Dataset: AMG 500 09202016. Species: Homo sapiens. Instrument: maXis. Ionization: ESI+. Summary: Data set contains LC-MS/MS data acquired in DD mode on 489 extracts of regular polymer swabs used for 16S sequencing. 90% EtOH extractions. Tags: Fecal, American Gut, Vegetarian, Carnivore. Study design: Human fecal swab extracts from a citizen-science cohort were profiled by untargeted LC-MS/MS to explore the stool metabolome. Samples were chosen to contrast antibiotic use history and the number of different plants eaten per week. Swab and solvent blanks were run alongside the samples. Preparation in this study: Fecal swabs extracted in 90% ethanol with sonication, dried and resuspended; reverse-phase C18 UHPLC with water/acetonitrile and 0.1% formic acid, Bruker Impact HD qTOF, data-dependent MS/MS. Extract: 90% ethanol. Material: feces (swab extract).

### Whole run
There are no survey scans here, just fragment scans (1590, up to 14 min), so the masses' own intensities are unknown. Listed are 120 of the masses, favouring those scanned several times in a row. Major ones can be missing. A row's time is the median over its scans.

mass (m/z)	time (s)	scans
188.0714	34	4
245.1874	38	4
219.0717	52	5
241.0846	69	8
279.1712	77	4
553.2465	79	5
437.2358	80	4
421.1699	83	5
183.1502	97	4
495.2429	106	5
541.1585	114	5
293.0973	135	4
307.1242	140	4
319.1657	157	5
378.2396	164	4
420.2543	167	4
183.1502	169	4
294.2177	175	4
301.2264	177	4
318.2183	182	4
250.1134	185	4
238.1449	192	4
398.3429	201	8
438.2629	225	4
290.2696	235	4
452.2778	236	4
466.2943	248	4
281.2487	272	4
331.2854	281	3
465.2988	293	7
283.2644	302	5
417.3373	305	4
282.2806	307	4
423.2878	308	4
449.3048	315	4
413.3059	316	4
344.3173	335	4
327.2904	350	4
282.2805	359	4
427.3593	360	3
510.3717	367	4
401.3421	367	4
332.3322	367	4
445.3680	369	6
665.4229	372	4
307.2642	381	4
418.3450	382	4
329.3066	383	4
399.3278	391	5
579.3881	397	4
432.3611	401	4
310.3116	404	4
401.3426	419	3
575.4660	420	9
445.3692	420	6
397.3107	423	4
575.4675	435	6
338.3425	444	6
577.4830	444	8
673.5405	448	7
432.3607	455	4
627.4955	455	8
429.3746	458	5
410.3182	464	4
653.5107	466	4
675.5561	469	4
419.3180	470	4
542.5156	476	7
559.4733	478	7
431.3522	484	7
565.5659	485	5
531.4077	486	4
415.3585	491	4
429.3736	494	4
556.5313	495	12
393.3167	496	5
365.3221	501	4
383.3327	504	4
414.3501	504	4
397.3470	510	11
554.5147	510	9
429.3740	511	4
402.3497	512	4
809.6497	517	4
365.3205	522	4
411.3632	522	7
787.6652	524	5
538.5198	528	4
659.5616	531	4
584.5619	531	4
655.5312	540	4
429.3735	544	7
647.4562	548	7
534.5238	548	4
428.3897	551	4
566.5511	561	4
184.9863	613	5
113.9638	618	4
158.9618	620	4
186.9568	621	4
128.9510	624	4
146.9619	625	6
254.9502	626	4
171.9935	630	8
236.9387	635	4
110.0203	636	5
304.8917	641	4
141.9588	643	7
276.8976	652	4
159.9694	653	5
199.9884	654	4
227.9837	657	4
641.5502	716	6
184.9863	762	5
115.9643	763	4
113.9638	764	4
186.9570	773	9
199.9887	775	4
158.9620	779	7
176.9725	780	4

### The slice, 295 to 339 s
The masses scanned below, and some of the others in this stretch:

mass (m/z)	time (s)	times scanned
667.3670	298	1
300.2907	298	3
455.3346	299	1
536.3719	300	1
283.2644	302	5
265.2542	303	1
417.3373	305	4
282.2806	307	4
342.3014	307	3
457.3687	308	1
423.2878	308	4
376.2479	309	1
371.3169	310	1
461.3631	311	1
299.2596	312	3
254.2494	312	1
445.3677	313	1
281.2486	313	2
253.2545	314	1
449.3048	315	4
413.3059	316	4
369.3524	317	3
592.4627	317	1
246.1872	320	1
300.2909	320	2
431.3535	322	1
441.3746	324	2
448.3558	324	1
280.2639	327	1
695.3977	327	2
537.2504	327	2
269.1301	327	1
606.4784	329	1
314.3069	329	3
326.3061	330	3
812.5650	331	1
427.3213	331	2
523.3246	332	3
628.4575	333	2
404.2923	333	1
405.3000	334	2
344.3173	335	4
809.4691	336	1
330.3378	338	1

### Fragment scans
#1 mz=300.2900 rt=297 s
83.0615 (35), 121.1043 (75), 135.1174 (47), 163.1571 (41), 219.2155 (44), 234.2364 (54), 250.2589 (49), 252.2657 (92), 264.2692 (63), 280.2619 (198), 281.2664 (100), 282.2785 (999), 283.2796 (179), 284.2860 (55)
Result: Ion formula C18H38NO2+; adduct and structure open. A better scan would help confirm this.
Peak formulas, by exact mass: 135.1174 = C10H15+; 264.2692 = C18H34N+ (2 H2O lost); 282.2785 = C18H36NO+ (H2O lost)

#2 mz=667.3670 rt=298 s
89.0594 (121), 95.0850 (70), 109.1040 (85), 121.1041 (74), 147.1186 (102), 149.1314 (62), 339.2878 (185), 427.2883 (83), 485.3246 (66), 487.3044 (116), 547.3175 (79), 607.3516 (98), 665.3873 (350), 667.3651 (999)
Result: Losses from the precursor: C6H12O6 to 487.3044. Low-mass fragments fit 95.0850 C7H11+, 89.0594 C4H9O2+. No confident formula. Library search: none.

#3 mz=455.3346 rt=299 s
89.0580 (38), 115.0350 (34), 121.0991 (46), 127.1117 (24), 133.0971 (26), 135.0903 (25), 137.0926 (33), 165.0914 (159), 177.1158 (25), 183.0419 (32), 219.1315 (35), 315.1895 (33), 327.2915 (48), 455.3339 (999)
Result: Low-mass fragments fit 133.0971 C5H13N2O2+. No confident formula. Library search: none.

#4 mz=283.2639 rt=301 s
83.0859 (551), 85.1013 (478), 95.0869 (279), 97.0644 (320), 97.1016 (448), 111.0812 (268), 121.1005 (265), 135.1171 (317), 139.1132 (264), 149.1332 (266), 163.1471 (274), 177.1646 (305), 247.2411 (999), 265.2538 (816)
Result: Ion formula C18H35O2+; adduct and structure open.
Peak formulas, by exact mass: 83.0859 = C6H11+; 85.1013 = C6H13+ (C12H22O2 lost); 97.0644 = C6H9O+ (C12H26O lost); 97.1016 = C7H13+ (C11H22O2 lost); 111.0812 = C7H11O+ (C11H24O lost); 121.1005 = C9H13+; 135.1171 = C10H15+; 139.1132 = C9H15O+ (C9H20O lost); 149.1332 = C11H17+; 265.2538 = C18H33O+ (H2O lost)

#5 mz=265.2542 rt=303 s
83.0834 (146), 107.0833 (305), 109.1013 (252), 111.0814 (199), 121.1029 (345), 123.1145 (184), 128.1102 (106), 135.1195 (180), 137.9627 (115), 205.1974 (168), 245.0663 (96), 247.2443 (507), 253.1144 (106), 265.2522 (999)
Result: Likely formula C18H32O ([M+H]+, ion C18H33O+).

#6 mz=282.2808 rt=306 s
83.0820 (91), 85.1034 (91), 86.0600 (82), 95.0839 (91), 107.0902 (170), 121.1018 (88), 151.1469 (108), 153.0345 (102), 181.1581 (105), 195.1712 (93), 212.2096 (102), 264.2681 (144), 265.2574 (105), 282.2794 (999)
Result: Appears at about the same time as scan 5, and together they fit one molecule, C18H32O, as [M+H]+ there and [M+NH4]+ here. That would make the ion C18H36NO+.

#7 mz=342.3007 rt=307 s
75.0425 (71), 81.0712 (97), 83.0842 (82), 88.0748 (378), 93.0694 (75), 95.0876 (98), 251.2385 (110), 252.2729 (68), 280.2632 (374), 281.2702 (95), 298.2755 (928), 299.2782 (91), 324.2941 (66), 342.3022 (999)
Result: Ion formula probably C20H40NO3+. A better scan would help confirm this.
Peak formulas, by exact mass: 81.0712 = C6H9+; 93.0694 = C7H9+; 251.2385 = C17H31O+ (C3H9NO2 lost); 280.2632 = C18H34NO+ (C2H6O2 lost); 298.2755 = C18H36NO2+ (C2H4O lost); 342.3022 = C20H40NO3+ precursor

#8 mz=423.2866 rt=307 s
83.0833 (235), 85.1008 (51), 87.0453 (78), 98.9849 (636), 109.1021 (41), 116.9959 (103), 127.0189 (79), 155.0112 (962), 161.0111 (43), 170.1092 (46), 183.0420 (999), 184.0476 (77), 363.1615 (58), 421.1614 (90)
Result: Low-mass fragments fit 87.0453 C4H7O2+, 85.1008 C6H13+. No confident formula. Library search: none.

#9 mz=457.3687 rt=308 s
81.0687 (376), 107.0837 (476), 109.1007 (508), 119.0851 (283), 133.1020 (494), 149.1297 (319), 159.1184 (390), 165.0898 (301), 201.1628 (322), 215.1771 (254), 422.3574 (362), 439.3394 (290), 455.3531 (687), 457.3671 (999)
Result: Ion formula C30H49O3+; adduct and structure open.

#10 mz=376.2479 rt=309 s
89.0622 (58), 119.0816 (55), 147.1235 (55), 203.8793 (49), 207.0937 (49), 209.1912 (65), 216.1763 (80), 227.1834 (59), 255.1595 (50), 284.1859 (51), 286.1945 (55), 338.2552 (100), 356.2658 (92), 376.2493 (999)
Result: Ion formula C20H35NNaO4+; adduct and structure open. This ion alone may not settle the call.

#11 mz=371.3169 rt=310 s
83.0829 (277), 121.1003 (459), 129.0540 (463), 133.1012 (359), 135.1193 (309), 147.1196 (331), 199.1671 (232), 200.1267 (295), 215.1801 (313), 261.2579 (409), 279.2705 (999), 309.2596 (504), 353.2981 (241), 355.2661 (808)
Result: Ion formula probably C22H43O4+. Some main peaks are unassigned, so the spectrum may be mixed.

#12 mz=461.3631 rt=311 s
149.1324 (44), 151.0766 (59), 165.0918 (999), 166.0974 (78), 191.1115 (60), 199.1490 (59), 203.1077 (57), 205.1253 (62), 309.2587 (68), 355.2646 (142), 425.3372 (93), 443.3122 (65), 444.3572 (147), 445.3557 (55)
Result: Likely formula C29H48O4 ([M+H]+, ion C29H49O4+).
Peak formulas, by exact mass: 149.1324 = C11H17+; 151.0766 = C9H11O2+; 165.0918 = C10H13O2+; 199.1490 = C15H19+; 203.1077 = C13H15O2+
Ranked candidates for C29H48O4 [M+H]+: 13'-carboxy-alpha-tocopherol, Cc1c(C)c2c(c(C)c1O)CCC(C)(CCCC(C)CCCC(C)CCCC(C)C(=O)O)O2 (0.40); not listed (0.60)

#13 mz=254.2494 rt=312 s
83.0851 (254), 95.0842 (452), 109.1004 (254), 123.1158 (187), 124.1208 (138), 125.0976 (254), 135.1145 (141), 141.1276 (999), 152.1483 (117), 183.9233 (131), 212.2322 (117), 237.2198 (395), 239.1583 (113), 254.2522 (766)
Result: Low-mass fragments fit 83.0851 C6H11+. No confident formula. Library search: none.

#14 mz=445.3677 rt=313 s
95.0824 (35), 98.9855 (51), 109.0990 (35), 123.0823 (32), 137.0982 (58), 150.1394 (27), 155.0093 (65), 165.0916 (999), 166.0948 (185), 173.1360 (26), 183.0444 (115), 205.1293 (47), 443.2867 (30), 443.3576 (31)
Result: Ion formula probably C29H49O3+. Class: Prenol lipids.
Peak formulas, by exact mass: 165.0916 = C10H13O2+

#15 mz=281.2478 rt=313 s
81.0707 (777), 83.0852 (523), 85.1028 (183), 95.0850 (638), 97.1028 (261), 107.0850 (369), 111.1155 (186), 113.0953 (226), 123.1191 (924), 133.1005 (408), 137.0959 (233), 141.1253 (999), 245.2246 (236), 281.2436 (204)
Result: Ion formula C18H33O2+; adduct and structure open. A better scan would help confirm this.

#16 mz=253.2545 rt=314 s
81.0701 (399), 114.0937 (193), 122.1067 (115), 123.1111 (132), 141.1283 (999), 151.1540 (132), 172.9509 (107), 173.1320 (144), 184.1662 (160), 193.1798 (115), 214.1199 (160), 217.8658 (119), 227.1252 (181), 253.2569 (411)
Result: Ion formula C17H33O+; adduct and structure open. A better scan would help confirm this.

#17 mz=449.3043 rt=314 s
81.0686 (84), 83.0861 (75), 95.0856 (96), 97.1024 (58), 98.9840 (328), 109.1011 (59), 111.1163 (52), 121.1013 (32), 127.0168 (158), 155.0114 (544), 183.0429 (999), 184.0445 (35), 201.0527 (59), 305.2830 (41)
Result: Low-mass fragments fit 111.1163 C8H15+, 109.1011 C8H13+, 97.1024 C7H13+, 95.0856 C7H11+, 83.0861 C6H11+. No confident formula. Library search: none.

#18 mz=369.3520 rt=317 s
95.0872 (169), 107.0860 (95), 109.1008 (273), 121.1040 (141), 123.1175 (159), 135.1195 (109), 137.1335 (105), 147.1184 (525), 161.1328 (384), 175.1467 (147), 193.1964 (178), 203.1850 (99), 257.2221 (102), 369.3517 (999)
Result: Ion formula C27H45+; adduct and structure open.

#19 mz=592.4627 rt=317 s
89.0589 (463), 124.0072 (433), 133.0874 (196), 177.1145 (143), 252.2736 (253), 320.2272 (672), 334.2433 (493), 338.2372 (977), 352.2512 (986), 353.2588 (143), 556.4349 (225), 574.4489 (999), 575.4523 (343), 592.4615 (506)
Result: Ion formula probably C32H66NO6S+. Class: Fatty Acyls.
Peak formulas, by exact mass: 124.0072 = C2H6NO3S+; 320.2272 = C16H34NO3S+; 334.2433 = C17H36NO3S+; 338.2372 = C16H36NO4S+; 352.2512 = C17H38NO4S+; 574.4489 = C32H64NO5S+ (H2O lost); 592.4615 = C32H66NO6S+ precursor
Ranked candidates for C32H65NO6S [M+H]+: CC(C)CCCCCCCCCCCC(O)C(CS(=O)(=O)O)NC(=O)C(O)CCCCCCCCCCC(C)C (0.19); CCCCCCCCCCCCCCC(O)C(CS(=O)(=O)O)NC(=O)C(O)CCCCCCCCCCCCC (0.06); not listed (0.75)

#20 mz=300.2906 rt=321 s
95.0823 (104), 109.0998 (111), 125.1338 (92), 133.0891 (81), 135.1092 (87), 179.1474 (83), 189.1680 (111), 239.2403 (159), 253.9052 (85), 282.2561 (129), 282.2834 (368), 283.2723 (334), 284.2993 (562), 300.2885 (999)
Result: Ion formula C18H38NO2+; adduct and structure open.

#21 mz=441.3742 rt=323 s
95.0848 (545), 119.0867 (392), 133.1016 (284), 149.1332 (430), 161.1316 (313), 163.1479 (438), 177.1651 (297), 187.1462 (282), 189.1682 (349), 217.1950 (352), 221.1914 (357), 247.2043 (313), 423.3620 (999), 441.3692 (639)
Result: Losses from the precursor: H2O to 423.3620. Candidate ion formulas, none certain: C30H49O2+ 0.95. Under C30H49O2+: assigned ions: 423.3620 C30H47O+, 221.1914 C15H25O+, 217.1950 C16H25+, 177.1651 C13H21+, 163.1479 C12H19+, 149.1332 C11H17+, 133.1016 C10H13+, 119.0867 C9H11+, 95.0848 C7H11+. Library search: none.

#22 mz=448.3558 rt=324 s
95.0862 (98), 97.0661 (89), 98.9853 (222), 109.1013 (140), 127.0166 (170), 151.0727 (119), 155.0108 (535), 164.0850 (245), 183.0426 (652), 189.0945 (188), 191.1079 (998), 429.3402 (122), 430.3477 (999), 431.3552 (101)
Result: Low-mass fragments fit 109.1013 C8H13+, 97.0661 C6H9O+, 95.0862 C7H11+. No confident formula. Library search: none.

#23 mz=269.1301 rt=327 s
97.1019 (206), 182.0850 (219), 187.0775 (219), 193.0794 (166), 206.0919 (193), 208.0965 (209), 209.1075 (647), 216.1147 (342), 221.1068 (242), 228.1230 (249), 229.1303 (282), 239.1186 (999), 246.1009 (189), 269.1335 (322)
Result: Ion formula probably C16H17N2O2+.

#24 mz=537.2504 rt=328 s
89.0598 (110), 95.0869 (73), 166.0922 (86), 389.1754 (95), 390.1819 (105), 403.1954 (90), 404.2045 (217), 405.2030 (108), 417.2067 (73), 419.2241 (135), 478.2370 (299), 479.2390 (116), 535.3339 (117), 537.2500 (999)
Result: Ion formula probably C32H33N4O4+. A better scan would help confirm this.
Peak formulas, by exact mass: 390.1819 = C23H24N3O3+ (C9H9NO lost); 404.2045 = C29H26NO+ (C3H7N3O3 lost); 537.2500 = C32H33N4O4+ precursor
Ranked candidates for C32H32N4O4 [M+H]+: CCC1=C(C)C2=CC3=NC(=CC4=NC(=CC5=NC(=CC1=N2)C(C)=C5)C(C)=C4CCC(=O)O)C(CCC(=O)O)=C3C (0.11); CCC1=C(C)C2=CC3=NC(=CC4=NC(=CC5=NC(=CC1=N2)C(C)=C5CC)C(C)=C4C(=O)O)C(CCC(=O)O)=C3C (0.03); CCC1=C(C)C2=CC3=NC(=CC4=NC(=CC5=NC(=CC1=N2)C(C)=C5C(=O)O)C(C)=C4CC)C(CCC(=O)O)=C3C (0.03); not listed (0.83)

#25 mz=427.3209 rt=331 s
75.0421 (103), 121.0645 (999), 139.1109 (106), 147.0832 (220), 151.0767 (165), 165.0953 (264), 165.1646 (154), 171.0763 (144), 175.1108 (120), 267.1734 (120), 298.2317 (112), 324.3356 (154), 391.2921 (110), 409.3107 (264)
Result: Ion formula probably C28H43O3+.
Peak formulas, by exact mass: 121.0645 = C8H9O+; 151.0767 = C9H11O2+; 165.1646 = C12H21+; 298.2317 = C21H30O+•; 409.3107 = C28H41O2+ (H2O lost)

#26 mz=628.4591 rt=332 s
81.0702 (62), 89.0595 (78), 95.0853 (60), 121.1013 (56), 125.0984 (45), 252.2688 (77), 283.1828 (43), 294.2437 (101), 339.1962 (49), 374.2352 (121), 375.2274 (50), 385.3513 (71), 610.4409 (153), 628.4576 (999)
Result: Likely formula C33H67NO6S ([M+Na]+, ion C33H67NNaO6S+). Class: Fatty Acyls. This ion alone may not settle the call.
Peak formulas, by exact mass: 81.0702 = C6H9+; 95.0853 = C7H11+; 121.1013 = C9H13+; 252.2688 = C17H34N+; 294.2437 = C18H32NO2+; 385.3513 = C24H49OS+; 628.4576 = C33H67NNaO6S+ precursor

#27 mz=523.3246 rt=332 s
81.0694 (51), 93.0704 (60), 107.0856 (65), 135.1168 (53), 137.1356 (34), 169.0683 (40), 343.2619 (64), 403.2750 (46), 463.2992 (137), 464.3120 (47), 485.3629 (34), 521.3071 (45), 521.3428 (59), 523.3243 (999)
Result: Ion formula probably C27H48NaO8+. A better scan would help confirm this.

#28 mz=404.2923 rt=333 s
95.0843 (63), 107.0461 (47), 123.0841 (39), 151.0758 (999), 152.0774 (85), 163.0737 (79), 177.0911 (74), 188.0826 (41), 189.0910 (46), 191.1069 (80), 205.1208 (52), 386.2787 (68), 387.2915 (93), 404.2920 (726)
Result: Ion formula probably C23H38N3O3+.
Peak formulas, by exact mass: 107.0461 = C2H7N2O3+; 151.0758 = C9H11O2+; 177.0911 = C11H13O2+; 188.0826 = C10H10N3O+; 189.0910 = C12H13O2+; 191.1069 = C12H15O2+; 404.2920 = C23H38N3O3+ precursor

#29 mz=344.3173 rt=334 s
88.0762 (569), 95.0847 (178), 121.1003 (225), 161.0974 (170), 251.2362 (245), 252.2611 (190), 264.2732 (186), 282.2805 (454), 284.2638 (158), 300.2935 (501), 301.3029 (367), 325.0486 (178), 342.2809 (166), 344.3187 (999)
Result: Ion formula C20H42NO3+; adduct and structure open.

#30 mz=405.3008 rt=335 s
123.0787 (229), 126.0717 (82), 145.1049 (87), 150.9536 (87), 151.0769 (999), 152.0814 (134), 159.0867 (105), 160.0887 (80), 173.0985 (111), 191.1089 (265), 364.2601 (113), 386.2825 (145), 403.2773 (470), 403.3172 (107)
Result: Ion formula probably C25H41O4+. Some main peaks are unassigned, so the spectrum may be mixed.

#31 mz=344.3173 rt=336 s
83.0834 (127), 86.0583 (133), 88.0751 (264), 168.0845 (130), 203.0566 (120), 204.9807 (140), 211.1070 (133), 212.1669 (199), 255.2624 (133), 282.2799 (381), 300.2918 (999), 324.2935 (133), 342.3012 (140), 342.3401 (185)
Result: Ion formula C20H42NO3+; adduct and structure open.

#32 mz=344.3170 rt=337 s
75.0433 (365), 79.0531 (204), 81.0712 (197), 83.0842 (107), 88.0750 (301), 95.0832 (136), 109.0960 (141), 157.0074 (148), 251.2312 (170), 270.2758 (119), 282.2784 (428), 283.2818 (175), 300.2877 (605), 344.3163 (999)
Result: Ion formula C20H42NO3+; adduct and structure open.

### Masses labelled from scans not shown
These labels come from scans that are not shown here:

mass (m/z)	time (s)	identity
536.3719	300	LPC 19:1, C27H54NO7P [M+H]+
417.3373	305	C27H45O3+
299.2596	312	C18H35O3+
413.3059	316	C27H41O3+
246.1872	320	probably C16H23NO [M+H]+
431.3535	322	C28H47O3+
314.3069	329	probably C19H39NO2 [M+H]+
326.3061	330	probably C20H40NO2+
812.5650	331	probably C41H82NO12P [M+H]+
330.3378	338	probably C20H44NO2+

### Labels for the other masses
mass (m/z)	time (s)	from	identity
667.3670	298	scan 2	not assigned
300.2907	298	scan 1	probably C18H38NO2+
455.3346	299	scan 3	not assigned
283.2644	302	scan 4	C18H35O2+
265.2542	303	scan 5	probably C18H32O [M+H]+
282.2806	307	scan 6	tentatively C18H36NO+
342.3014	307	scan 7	tentatively C20H40NO3+
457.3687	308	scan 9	probably C30H49O3+
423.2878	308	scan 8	not assigned
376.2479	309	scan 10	probably C20H35NNaO4+
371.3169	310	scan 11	tentatively C22H43O4+ (the spectrum may be mixed)
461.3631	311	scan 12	probably C29H48O4 [M+H]+
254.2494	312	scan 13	not assigned
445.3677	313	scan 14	tentatively C29H49O3+
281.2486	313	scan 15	probably C18H33O2+
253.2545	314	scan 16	probably C17H33O+
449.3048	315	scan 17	not assigned
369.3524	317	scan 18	probably C27H45+
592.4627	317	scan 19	tentatively C32H66NO6S+
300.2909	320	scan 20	probably C18H38NO2+
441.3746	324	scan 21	not assigned
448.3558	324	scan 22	not assigned
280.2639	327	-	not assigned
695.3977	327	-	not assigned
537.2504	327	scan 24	tentatively C32H33N4O4+
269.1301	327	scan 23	tentatively C16H17N2O2+
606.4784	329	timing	probably [M+H]+ of the molecule that gives 628.4575 (C33H67NO6S)
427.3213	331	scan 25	tentatively C28H43O3+
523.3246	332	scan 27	tentatively C27H48NaO8+
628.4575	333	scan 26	probably C33H67NO6S [M+Na]+
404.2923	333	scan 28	tentatively C23H38N3O3+
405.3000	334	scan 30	tentatively C25H41O4+ (the spectrum may be mixed)
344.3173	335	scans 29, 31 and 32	probably C20H42NO3+
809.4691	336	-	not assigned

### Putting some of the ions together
- At 333 s, 2 masses probably come from one molecule, C33H67NO6S: 628.4575 [M+Na]+ and 606.4784 [M+H]+.